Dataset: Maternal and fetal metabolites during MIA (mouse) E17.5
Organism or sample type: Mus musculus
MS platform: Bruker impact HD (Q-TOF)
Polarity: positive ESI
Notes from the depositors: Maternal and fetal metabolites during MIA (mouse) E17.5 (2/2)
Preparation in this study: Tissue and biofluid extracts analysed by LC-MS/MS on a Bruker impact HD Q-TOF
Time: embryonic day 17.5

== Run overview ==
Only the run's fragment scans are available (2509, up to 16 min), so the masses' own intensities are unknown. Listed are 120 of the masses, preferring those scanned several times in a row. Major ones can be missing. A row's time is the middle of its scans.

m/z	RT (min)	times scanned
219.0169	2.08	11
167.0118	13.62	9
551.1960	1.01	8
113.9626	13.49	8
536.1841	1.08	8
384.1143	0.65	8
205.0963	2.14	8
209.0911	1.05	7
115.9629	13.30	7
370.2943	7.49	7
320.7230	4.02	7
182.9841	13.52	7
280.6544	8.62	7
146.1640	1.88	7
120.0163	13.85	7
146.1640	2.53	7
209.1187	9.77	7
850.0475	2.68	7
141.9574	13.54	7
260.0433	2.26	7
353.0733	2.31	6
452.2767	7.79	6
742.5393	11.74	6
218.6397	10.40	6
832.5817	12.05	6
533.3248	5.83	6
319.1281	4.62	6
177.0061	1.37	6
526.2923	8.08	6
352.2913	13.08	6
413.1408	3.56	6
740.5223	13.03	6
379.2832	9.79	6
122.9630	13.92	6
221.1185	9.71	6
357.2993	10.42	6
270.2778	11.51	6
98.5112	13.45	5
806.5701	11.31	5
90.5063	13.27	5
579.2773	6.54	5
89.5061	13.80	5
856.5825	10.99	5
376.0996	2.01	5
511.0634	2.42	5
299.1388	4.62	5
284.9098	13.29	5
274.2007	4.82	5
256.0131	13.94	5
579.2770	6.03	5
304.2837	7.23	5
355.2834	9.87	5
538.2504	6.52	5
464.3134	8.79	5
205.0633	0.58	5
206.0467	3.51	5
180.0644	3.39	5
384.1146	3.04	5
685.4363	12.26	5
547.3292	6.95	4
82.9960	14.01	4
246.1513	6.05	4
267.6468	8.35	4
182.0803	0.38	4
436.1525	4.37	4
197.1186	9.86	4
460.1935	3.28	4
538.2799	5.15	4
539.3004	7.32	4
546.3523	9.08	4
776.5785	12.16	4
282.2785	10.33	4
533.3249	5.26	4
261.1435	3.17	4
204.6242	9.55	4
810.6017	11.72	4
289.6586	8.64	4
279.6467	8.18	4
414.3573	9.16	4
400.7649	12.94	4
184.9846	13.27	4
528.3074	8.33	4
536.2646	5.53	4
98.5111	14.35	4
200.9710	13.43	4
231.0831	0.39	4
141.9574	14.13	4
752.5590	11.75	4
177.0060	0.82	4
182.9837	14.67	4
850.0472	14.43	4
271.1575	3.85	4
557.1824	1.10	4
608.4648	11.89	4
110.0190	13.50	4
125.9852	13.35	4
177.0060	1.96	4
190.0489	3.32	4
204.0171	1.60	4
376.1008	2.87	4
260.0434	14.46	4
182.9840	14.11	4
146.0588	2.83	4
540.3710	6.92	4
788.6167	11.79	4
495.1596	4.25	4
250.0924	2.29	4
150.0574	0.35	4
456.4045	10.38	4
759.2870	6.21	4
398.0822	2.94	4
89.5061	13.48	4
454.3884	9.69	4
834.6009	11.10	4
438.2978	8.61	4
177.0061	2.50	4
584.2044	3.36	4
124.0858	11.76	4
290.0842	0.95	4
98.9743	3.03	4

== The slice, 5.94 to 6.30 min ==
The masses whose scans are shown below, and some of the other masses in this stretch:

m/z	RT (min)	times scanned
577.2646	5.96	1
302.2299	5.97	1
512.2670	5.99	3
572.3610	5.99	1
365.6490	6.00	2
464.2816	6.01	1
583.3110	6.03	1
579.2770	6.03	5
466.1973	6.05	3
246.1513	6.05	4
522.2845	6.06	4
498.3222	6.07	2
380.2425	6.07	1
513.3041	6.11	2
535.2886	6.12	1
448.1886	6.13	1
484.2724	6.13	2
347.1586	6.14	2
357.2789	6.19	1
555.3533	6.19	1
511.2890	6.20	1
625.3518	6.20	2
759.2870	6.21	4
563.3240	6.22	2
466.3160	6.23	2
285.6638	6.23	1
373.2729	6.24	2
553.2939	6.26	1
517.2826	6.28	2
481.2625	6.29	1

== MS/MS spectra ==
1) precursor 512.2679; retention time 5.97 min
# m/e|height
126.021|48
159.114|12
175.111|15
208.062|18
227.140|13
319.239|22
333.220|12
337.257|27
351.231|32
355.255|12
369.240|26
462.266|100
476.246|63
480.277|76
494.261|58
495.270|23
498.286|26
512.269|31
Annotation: Ion formula C26H42NO7S+; adduct and structure open.

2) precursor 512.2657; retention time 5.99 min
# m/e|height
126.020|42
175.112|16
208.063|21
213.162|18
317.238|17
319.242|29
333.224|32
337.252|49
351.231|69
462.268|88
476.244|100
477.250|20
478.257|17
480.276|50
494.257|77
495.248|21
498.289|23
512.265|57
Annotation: Ion formula C26H42NO7S+; adduct and structure open. Class: Steroids and steroid derivatives.
Peak formulas, by exact mass:
- m/z 126.020 C2H8NO3S+
- m/z 208.063 C7H14NO4S+
- m/z 213.162 C16H21+
- m/z 319.242 C24H31+
- m/z 333.224 C21H33OS+
- m/z 337.252 C24H33O+
- m/z 351.231 C24H31O2+
- m/z 476.244 C26H38NO5S+
- m/z 512.265 C26H42NO7S+ (precursor)

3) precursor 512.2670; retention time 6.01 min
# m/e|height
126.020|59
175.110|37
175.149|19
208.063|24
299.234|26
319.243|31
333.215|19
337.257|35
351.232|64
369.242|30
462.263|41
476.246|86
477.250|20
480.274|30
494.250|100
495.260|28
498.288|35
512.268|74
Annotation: C26H42NO7S+; most likely C26H41NO7S as [M+H]+. No structure assigned.
Peak formulas, by exact mass:
- m/z 126.020 C2H8NO3S+
- m/z 208.063 C7H14NO4S+
- m/z 299.234 C21H31O+
- m/z 319.243 C21H35S+
- m/z 337.257 C17H37O6+
- m/z 369.242 C24H33O3+
- m/z 476.246 C26H38NO5S+
- m/z 495.260 C26H41NO6S+•
- m/z 512.268 C26H42NO7S+ (precursor)

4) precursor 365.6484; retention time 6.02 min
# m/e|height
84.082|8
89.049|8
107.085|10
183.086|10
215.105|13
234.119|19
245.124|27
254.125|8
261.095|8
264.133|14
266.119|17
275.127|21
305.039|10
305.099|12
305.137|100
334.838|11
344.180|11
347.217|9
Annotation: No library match. Formula: undetermined. By mass alone: 107.085 C8H11+.

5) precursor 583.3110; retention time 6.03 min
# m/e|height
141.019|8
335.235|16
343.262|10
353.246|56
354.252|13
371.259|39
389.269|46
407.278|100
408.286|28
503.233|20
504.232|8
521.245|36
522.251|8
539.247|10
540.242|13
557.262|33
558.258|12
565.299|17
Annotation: Ion formula C30H47O11+; adduct and structure open.
Peak formulas, by exact mass:
- m/z 343.262 C23H35O2+
- m/z 353.246 C24H33O2+
- m/z 389.269 C24H37O4+
- m/z 407.278 C24H39O5+
- m/z 408.286 C24H40O5+•
- m/z 539.247 C27H39O11+
- m/z 565.299 C30H45O10+

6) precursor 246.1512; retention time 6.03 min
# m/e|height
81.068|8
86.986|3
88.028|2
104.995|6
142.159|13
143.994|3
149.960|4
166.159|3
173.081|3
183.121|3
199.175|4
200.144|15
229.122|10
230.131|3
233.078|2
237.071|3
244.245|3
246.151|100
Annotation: Tentative composition C12H24NO2S+. This scan alone may not settle the call.

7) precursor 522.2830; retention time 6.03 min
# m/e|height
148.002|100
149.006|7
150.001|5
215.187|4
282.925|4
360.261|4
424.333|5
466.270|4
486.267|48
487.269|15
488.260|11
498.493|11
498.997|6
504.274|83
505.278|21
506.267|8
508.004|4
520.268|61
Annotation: Tentative composition C26H45NNaO6S+. Class: Steroids and steroid derivatives.
Candidates for C26H45NO6S [M+Na]+, with the chance of each:
- 0.10 Taurodeoxycholic acid, CC(CCC(=O)NCCS(=O)(=O)O)C1CCC2C3CCC4CC(O)CCC4(C)C3CC(O)C12C
- 0.04 Taurochenodeoxycholic acid, CC(CCC(=O)NCCS(=O)(=O)O)C1CCC2C3C(O)CC4CC(O)CCC4(C)C3CCC12C
- 0.86 not listed
Peak formulas, by exact mass:
- m/z 504.274 C26H43NNaO5S+

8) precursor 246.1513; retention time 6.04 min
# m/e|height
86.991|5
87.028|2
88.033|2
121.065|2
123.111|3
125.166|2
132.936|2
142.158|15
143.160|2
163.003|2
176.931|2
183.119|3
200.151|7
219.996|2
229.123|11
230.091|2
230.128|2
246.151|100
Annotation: Tentative composition C12H24NO2S+. This scan alone may not settle the call.

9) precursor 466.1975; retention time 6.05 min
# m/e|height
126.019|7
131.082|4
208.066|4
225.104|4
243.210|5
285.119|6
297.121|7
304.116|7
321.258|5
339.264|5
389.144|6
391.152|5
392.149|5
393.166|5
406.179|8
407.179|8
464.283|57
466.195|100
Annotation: Tentative composition C25H28N3O6+. This scan alone may not settle the call.

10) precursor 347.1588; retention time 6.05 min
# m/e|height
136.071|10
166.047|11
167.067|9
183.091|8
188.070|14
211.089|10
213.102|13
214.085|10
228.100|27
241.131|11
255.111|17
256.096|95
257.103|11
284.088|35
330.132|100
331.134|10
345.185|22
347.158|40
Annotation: Tentative composition C18H23N2O5+.
Peak formulas, by exact mass:
- m/z 183.091 C12H11N2+
- m/z 188.070 C11H10NO2+
- m/z 213.102 C13H13N2O+
- m/z 214.085 C13H12NO2+
- m/z 228.100 C14H14NO2+
- m/z 241.131 C15H17N2O+
- m/z 255.111 C15H15N2O2+
- m/z 256.096 C15H14NO3+
- m/z 257.103 C15H15NO3+•
- m/z 330.132 C18H20NO5+
- m/z 347.158 C18H23N2O5+ (precursor)

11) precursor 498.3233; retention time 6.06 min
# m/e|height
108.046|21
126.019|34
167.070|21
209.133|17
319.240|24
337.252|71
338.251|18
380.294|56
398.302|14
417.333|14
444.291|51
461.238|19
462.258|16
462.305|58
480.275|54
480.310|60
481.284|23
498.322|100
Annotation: Tentative composition C27H48NO5S+. Class: Steroids and steroid derivatives.
Candidates for C27H47NO5S [M+H]+, with the chance of each:
- 0.15 CC(CCC(=O)NCCS(C)(=O)=O)C1CCC2C3C(O)CC4CC(O)CCC4(C)C3CCC12C
- 0.14 CC(CCC(=O)NCCS(C)=O)C1CCC2C3C(O)CC4CC(O)CCC4(C)C3CC(O)C12C
- 0.05 CC(CCC(=O)NCCS(C)(=O)=O)C1CCC2C3CCC4CC(O)CCC4(C)C3CC(O)C12C
- 0.04 CC(CCC(=O)NCCS(=O)(=O)O)C1CCC2C3CC(C)C4CC(O)CCC4(C)C3CCC12C
- 0.62 not listed
Peak formulas, by exact mass:
- m/z 167.070 C9H11O3+
- m/z 319.240 C24H31+
- m/z 337.252 C24H33O+
- m/z 338.251 C20H36NOS+
- m/z 398.302 C26H40NO2+
- m/z 417.333 C27H45O3+
- m/z 444.291 C27H42NO2S+
- m/z 480.310 C27H46NO4S+
- m/z 498.322 C27H48NO5S+ (precursor)

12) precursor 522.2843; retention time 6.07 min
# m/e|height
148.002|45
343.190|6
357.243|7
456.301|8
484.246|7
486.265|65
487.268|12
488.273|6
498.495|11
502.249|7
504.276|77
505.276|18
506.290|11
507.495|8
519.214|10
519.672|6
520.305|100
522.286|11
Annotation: Ion formula C26H45NNaO6S+; adduct and structure open.

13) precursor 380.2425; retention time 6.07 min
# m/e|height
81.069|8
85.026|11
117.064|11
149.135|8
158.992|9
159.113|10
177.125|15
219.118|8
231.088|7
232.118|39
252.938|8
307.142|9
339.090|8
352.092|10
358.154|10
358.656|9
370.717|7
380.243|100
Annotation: Tentative composition C21H34NO5+.

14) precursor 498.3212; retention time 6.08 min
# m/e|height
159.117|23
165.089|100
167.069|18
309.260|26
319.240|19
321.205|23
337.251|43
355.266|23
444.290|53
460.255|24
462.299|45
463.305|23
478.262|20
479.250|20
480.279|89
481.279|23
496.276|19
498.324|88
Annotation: Tentative composition C27H48NO5S+. This scan alone may not settle the call.
Candidates for C27H47NO5S [M+H]+, with the chance of each:
- 0.12 CC(CCC(=O)NCCS(C)(=O)=O)C1CCC2C3C(O)CC4CC(O)CCC4(C)C3CCC12C
- 0.12 CC(CCC(=O)NCCS(C)=O)C1CCC2C3C(O)CC4CC(O)CCC4(C)C3CC(O)C12C
- 0.04 CC(CCC(=O)NCCS(C)(=O)=O)C1CCC2C3CCC4CC(O)CCC4(C)C3CC(O)C12C
- 0.03 CC(CCC(=O)NCCS(=O)(=O)O)C1CCC2C3CC(C)C4CC(O)CCC4(C)C3CCC12C
- 0.69 not listed
Peak formulas, by exact mass:
- m/z 159.117 C12H15+
- m/z 165.089 C10H13O2+
- m/z 167.069 C9H11O3+
- m/z 309.260 C20H37S+
- m/z 319.240 C24H31+
- m/z 321.205 C19H29O4+
- m/z 337.251 C24H33O+
- m/z 355.266 C21H39O2S+
- m/z 444.290 C27H42NO2S+
- m/z 462.299 C27H44NO3S+
- m/z 498.324 C27H48NO5S+ (precursor)

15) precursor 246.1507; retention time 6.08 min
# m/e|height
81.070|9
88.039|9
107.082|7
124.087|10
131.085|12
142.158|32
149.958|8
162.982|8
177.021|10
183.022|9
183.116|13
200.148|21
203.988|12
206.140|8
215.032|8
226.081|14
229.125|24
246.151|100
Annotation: Tentative composition C12H24NO2S+. This scan alone may not settle the call.

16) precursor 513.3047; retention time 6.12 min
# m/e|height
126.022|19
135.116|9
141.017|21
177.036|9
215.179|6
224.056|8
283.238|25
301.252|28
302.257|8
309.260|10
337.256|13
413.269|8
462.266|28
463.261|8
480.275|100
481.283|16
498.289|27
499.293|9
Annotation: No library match. Formula: undetermined. By mass alone: 135.116 C10H15+.

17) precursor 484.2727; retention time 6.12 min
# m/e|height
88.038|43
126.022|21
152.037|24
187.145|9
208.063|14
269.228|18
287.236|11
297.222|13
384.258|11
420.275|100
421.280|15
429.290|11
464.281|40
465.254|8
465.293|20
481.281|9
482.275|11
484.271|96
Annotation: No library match. Formula: undetermined.

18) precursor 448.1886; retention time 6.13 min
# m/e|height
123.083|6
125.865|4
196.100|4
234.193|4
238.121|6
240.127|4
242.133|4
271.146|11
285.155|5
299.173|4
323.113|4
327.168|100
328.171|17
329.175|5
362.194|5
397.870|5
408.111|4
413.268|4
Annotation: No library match. Ranked ion formulas (unconfirmed): C22H30N3O5S+ 0.19.

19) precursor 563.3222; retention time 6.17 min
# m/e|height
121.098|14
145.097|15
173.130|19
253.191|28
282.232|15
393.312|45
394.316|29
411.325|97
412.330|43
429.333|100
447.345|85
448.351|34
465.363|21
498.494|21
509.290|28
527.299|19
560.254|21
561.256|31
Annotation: Tentative composition C28H51O9S+. Some main peaks are unassigned, so the spectrum may be mixed.

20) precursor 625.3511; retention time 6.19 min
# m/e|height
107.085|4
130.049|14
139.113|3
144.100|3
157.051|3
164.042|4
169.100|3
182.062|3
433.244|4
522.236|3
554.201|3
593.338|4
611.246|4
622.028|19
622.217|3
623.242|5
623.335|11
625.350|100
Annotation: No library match. Formula: undetermined. By mass alone: 169.100 C13H13+, 130.049 C5H8NO3+, 107.085 C8H11+.

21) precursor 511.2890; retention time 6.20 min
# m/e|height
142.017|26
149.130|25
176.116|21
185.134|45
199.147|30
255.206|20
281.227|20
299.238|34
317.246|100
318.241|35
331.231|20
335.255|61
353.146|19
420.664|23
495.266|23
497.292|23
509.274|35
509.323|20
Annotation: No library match. Formula: undetermined. Neutral losses: C6H8O6 to 335.255.

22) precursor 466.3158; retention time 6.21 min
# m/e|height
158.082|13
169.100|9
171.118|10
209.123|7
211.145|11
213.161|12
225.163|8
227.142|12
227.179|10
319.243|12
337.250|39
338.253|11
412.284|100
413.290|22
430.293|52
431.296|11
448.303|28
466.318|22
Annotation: Formula C26H43NO6, ion [M+H]+. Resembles glycocholic acid (CC(CCC(=O)NCC(=O)O)C1CCC2C3C(O)CC4CC(O)CCC4(C)C3CC(O)C12C) but not peak for peak; possibly an isomer.
Peak formulas, by exact mass:
- m/z 169.100 C13H13+
- m/z 225.163 C17H21+
- m/z 227.142 C16H19O+
- m/z 227.179 C17H23+
- m/z 337.250 C24H33O+
- m/z 412.284 C26H38NO3+
- m/z 430.293 C26H40NO4+
- m/z 448.303 C26H42NO5+
- m/z 466.318 C26H44NO6+ (precursor)

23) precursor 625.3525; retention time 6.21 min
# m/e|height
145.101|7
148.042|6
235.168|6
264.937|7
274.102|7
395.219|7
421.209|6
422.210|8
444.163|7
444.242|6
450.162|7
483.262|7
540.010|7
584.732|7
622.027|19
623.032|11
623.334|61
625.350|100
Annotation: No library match. Formula: undetermined. By mass alone: 145.101 C11H13+.

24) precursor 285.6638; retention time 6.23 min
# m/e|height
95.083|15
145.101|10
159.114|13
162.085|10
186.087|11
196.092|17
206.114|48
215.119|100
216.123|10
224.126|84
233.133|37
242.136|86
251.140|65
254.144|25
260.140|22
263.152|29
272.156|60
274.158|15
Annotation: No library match. Formula: undetermined.

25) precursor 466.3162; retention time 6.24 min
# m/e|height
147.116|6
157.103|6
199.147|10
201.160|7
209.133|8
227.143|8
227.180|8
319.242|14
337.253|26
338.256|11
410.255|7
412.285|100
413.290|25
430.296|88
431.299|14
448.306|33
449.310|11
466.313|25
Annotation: Ion formula C26H44NO6+; adduct and structure open. This scan alone may not settle the call.

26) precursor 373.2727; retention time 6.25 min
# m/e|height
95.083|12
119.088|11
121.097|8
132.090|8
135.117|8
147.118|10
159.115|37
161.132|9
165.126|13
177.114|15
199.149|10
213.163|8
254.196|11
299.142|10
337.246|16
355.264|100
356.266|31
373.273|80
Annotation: Ion formula C24H37O3+; adduct and structure open.

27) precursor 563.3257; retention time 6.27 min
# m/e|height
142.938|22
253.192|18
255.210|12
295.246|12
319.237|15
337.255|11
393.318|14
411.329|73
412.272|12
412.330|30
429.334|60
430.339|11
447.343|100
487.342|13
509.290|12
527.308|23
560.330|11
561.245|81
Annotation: Tentative composition C28H51O9S+. Some main peaks are unassigned, so the spectrum may be mixed.

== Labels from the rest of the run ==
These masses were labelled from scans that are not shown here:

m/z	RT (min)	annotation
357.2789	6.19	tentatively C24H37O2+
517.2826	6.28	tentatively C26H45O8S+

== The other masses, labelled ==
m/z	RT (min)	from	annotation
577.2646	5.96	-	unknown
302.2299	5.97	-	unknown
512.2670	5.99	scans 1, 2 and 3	probably C26H41NO7S [M+H]+
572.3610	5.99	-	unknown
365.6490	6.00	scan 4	unknown
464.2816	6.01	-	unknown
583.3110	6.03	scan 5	C30H47O11+
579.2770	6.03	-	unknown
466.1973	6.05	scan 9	tentatively C25H28N3O6+
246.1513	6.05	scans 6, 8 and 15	tentatively C12H24NO2S+
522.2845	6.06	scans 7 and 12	tentatively C26H45NNaO6S+
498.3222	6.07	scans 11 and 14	tentatively C27H48NO5S+
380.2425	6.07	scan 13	tentatively C21H34NO5+
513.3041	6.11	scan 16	unknown
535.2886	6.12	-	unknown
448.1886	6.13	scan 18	unknown
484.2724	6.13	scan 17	unknown
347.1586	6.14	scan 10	tentatively C18H23N2O5+
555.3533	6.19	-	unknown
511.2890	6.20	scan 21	unknown
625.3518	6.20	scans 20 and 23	unknown
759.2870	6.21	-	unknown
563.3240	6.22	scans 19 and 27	tentatively C28H51O9S+ (the spectrum may be mixed)
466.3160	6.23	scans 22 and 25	tentatively glycocholic acid or an isomer, C26H43NO6 [M+H]+
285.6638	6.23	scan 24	unknown
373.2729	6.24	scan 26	probably C24H37O3+
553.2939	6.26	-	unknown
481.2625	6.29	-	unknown